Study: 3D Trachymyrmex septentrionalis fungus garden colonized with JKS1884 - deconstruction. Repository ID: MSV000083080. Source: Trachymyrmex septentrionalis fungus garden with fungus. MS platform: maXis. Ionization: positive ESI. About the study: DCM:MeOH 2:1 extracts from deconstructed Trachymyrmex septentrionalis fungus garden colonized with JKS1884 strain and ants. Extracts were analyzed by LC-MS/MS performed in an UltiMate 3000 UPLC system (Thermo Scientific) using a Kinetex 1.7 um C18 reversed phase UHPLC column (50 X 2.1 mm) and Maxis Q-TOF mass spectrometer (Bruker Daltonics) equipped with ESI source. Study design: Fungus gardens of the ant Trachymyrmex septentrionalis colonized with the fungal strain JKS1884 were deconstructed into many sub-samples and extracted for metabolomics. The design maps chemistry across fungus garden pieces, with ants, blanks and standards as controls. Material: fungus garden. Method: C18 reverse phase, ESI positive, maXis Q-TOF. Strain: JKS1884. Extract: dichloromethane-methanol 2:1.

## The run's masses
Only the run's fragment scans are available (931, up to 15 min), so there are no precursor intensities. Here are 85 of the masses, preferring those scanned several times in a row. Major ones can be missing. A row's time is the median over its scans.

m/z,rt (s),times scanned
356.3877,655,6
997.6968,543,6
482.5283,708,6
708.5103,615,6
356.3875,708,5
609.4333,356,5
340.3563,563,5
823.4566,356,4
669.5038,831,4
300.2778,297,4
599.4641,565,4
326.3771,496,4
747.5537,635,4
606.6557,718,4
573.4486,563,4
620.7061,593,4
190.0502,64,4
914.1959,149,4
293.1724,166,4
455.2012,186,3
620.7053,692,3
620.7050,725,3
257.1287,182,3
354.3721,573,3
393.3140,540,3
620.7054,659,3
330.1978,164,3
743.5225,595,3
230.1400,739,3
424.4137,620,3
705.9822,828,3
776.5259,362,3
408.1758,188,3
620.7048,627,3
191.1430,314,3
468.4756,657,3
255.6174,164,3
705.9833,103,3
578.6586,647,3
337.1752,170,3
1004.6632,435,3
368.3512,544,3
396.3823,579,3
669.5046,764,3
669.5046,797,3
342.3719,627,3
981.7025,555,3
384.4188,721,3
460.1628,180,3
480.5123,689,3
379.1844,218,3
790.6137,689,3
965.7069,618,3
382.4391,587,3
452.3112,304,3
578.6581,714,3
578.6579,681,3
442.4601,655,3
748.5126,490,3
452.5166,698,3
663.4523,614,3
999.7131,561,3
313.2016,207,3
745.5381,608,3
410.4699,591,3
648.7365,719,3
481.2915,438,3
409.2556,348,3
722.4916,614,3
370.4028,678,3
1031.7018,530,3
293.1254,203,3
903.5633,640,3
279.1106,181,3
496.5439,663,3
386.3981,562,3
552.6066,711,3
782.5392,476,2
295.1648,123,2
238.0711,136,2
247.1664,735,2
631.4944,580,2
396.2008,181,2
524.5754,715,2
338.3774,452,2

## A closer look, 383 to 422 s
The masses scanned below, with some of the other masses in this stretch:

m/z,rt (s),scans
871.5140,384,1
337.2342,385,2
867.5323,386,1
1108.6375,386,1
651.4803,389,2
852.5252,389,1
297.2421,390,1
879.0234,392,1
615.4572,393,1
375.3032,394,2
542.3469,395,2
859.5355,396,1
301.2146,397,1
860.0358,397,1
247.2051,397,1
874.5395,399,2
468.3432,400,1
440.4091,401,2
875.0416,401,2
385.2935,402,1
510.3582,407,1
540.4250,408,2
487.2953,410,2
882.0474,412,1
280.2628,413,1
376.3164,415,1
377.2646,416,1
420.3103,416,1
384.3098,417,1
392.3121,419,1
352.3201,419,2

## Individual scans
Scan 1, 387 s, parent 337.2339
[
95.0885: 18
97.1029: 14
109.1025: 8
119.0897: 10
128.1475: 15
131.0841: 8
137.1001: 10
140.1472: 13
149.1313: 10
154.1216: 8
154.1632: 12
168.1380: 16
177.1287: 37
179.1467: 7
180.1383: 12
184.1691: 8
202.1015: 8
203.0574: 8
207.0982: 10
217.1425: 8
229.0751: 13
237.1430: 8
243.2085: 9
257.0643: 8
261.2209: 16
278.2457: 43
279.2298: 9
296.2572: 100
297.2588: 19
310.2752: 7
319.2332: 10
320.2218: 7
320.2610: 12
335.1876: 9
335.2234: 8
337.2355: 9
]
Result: Best ion formula, uncertain: C18H34NaO4+. This scan alone may not settle the call. Much of the strong signal is not assigned to this ion.

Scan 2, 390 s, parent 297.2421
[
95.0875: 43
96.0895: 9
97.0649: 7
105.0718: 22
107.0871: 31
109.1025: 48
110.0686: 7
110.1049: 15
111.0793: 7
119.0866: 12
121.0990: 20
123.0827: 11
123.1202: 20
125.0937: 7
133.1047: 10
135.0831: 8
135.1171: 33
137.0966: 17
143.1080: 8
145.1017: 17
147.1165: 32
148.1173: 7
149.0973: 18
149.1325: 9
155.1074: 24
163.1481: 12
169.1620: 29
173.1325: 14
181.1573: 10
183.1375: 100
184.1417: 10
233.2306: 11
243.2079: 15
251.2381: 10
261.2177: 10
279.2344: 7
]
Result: Ion formula C18H33O3+; adduct and structure open.

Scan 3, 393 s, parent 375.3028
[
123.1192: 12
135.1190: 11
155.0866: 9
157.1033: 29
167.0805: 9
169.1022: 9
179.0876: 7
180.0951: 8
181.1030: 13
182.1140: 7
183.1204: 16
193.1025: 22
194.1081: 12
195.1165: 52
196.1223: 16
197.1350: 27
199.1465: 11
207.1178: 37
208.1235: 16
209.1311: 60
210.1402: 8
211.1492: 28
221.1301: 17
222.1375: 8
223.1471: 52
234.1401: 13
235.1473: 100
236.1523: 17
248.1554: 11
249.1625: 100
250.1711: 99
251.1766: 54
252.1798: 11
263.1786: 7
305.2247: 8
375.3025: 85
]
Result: Low-mass fragments fit 169.1022 C13H13+, 155.0866 C12H11+. Ranked ion formulas (unconfirmed): C20H43N2O2S+ 0.10.

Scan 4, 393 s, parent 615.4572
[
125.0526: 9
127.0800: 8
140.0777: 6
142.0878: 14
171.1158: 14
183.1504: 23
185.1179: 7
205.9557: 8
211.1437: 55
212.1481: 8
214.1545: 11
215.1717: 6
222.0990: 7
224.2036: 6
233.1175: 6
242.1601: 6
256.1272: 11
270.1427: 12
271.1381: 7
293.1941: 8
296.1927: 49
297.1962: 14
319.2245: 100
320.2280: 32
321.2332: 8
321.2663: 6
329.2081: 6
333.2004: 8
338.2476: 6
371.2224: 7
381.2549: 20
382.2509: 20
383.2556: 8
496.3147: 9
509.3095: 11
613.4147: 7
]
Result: Best ion formula, uncertain: C36H64NaO6+. This scan alone may not settle the call.

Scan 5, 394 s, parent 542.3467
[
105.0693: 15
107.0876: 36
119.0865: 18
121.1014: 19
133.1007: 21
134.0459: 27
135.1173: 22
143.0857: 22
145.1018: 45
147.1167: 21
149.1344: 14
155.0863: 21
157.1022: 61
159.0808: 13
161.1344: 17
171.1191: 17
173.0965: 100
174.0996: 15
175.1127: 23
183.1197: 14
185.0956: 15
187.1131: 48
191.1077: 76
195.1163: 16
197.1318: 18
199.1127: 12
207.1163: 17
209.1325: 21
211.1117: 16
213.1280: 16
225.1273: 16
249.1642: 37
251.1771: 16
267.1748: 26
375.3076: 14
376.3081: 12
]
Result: Best ion formula, uncertain: C32H48NO6+. This scan alone may not settle the call. Confidence 0.80.
Fragment ions: 105.0693 C8H9+; 119.0865 C9H11+; 121.1014 C9H13+; 133.1007 C10H13+; 134.0459 C4H8NO4+; 135.1173 C10H15+; 143.0857 C11H11+; 145.1018 C11H13+; 147.1167 C11H15+; 155.0863 C12H11+; 157.1022 C12H13+; 159.0808 C11H11O+; 173.0965 C12H13O+; 175.1127 C12H15O+; 185.0956 C13H13O+; 187.1131 C13H15O+; 191.1077 C12H15O2+; 195.1163 C15H15+; 197.1318 C15H17+; 199.1127 C14H15O+; 207.1163 C16H15+; 209.1325 C16H17+; 211.1117 C15H15O+; 213.1280 C15H17O+; 225.1273 C16H17O+; 249.1642 C19H21+; 267.1748 C19H23O+; 376.3081 C20H42NO5+

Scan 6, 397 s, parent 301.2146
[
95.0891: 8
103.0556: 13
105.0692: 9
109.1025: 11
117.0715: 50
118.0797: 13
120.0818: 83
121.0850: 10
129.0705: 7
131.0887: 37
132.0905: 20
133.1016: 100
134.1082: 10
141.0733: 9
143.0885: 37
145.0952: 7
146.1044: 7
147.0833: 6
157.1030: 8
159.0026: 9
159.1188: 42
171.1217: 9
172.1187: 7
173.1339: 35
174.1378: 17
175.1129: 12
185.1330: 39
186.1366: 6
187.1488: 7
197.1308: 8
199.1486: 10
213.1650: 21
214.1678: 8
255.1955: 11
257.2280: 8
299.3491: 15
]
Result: Low-mass fragments fit 133.1016 C10H13+, 105.0692 C8H9+.

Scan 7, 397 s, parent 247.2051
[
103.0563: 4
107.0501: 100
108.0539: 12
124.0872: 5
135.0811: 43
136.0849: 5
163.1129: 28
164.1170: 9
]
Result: Best ion formula, uncertain: C17H27O+. Confidence 0.64.
Fragment ions: 107.0501 C7H7O+; 135.0811 C9H11O+; 163.1129 C11H15O+ loss of C6H12

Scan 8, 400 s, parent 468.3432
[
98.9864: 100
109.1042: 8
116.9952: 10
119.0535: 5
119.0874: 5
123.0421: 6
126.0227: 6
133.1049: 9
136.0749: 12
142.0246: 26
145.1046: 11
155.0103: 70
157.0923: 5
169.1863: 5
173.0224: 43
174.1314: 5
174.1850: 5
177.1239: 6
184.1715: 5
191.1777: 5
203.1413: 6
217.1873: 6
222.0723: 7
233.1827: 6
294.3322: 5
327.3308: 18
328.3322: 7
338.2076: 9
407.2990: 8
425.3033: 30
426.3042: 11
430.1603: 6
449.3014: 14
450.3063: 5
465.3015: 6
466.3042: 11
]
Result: A weak lead: LPE O-18:0, C23H50NO6P, [M+H]+. Confidence 0.58.
Fragment ions: 155.0103 C3H8O5P+; 174.1850 C10H24NO+; 425.3033 C21H46O6P+ loss of C2H5N

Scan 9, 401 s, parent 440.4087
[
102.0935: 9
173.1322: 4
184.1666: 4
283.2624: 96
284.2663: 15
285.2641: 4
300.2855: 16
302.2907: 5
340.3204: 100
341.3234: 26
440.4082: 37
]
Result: Ion C27H54NO3+, likely [M+H]+ of C27H53NO3; structure open. This scan alone may not settle the call. Confidence 0.81.
Chance of each structure for C27H53NO3 [M+H]+: CCCCCCCCCCCCCCCC(=O)OCCN1C(C)(C)CC(O)CC1(C)C (in silico): 0.18; not listed: 0.82
Fragment ions: 173.1322 C13H17+; 283.2624 C18H35O2+; 340.3204 C21H42NO2+; 440.4082 precursor

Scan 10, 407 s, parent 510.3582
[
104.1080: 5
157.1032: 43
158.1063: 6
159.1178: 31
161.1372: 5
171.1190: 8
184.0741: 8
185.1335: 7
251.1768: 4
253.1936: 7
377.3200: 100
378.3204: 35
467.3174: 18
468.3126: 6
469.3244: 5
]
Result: Best ion formula, uncertain: C32H48NO4+. This scan alone may not settle the call. Confidence 0.80.
Fragment ions: 104.1080 C5H14NO+; 159.1178 C12H15+; 185.1335 C14H17+; 377.3200 C28H41+; 467.3174 C30H43O4+ loss of C2H5N; 468.3126 C29H42NO4+ loss of C3H6

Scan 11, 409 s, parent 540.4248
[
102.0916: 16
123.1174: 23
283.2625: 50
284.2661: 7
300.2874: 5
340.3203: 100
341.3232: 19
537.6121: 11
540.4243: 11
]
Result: Ion C31H58NO6+, likely [M+H]+ of C31H57NO6; structure open. Confidence 0.81.
Chance of each structure for C31H57NO6 [M+H]+: CCCCCCCCCCCCCCCC(=O)OCCN1C(C)(C)CC(OC(=O)CCC(=O)O)CC1(C)C (in silico): 0.23; not listed: 0.77
Fragment ions: 102.0916 C5H12NO+; 123.1174 C9H15+; 283.2625 C18H35O2+; 340.3203 C21H42NO2+; 540.4243 precursor

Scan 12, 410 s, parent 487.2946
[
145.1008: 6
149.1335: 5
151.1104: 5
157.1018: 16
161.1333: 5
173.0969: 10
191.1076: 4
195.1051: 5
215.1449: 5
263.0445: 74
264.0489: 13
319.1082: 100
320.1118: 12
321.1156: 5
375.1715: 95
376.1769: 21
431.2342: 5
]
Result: Best ion formula, uncertain: C29H44O4P+.

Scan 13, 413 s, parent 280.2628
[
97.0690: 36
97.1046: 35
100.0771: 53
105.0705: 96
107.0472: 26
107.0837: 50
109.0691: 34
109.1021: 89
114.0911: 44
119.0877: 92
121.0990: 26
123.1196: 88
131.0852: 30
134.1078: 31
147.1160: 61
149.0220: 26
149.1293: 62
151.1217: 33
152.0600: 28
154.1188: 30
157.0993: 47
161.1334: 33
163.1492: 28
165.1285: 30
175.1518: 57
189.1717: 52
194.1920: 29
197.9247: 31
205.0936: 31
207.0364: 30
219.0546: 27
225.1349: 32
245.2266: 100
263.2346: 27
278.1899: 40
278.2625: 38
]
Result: A weak lead: FA 18:2 amide, C18H33NO, [M+H]+. Much of the strong signal is not assigned to this ion.

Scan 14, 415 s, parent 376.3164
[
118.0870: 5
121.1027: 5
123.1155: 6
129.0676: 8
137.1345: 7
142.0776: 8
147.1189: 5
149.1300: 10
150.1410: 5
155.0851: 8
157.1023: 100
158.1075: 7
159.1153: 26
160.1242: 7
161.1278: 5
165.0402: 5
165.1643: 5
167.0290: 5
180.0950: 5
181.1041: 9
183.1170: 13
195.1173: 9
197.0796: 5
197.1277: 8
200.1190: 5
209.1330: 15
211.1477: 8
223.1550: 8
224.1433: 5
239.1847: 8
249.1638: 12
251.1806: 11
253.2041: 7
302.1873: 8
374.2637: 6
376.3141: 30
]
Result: Low-mass fragments fit 157.1023 C12H13+, 155.0851 C12H11+, 118.0870 C5H12NO2+.

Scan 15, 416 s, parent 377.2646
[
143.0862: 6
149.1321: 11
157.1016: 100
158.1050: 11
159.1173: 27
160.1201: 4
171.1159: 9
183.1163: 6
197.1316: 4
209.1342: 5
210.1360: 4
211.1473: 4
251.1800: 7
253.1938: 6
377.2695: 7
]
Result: Likely the lipid MG 18:2 (C21H38O4, [M+Na]+). Another ion of the same compound would help confirm this. Confidence 0.88.
Fragment ions: 143.0862 C11H11+; 149.1321 C11H17+; 157.1016 C12H13+; 159.1173 C12H15+; 183.1163 C14H15+; 377.2695 precursor

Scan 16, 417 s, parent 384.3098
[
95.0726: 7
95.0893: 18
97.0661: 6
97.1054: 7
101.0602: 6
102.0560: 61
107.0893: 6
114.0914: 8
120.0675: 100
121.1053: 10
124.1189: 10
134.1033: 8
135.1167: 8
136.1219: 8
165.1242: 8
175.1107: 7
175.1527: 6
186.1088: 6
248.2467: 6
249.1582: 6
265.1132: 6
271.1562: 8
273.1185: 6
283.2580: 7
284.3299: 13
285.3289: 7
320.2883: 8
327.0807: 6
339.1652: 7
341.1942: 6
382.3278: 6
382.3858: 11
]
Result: Ion formula C22H42NO4+; adduct and structure open. Much of the strong signal is not assigned to this ion.

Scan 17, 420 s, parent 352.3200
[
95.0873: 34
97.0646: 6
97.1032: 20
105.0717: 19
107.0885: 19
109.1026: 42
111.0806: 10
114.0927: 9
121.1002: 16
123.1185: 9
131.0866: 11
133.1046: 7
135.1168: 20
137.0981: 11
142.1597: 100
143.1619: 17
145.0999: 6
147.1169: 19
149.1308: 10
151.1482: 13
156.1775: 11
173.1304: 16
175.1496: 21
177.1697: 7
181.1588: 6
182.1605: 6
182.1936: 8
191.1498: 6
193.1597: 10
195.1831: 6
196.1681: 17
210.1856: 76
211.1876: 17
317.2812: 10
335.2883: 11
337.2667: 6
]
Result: Best ion formula, uncertain: C22H42NO2+. This scan alone may not settle the call.

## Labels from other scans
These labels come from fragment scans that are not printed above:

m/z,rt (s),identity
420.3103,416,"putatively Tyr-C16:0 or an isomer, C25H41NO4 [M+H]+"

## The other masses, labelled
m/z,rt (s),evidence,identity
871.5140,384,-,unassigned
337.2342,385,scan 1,tentatively C18H34NaO4+ (the spectrum may be mixed)
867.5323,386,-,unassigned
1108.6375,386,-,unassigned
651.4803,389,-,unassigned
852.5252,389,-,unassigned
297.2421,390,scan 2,probably C18H33O3+
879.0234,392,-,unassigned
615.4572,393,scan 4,tentatively C36H64NaO6+
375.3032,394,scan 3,unassigned
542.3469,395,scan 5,tentatively C32H48NO6+
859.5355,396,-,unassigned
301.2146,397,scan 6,unassigned
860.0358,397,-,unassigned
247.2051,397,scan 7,tentatively C17H27O+
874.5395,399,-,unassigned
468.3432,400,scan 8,"tentatively LPE O-18:0, C23H50NO6P [M+H]+"
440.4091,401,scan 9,probably C27H53NO3 [M+H]+
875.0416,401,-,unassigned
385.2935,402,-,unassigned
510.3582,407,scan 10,tentatively C32H48NO4+
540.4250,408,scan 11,probably C31H57NO6 [M+H]+
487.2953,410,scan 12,tentatively C29H44O4P+
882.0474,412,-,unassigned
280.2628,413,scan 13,"tentatively FA 18:2 amide, C18H33NO [M+H]+ (the spectrum may be mixed)"
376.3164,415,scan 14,unassigned
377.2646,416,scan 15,"likely MG 18:2, C21H38O4 [M+Na]+"
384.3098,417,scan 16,probably C22H42NO4+ (the spectrum may be mixed)
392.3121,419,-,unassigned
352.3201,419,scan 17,tentatively C22H42NO2+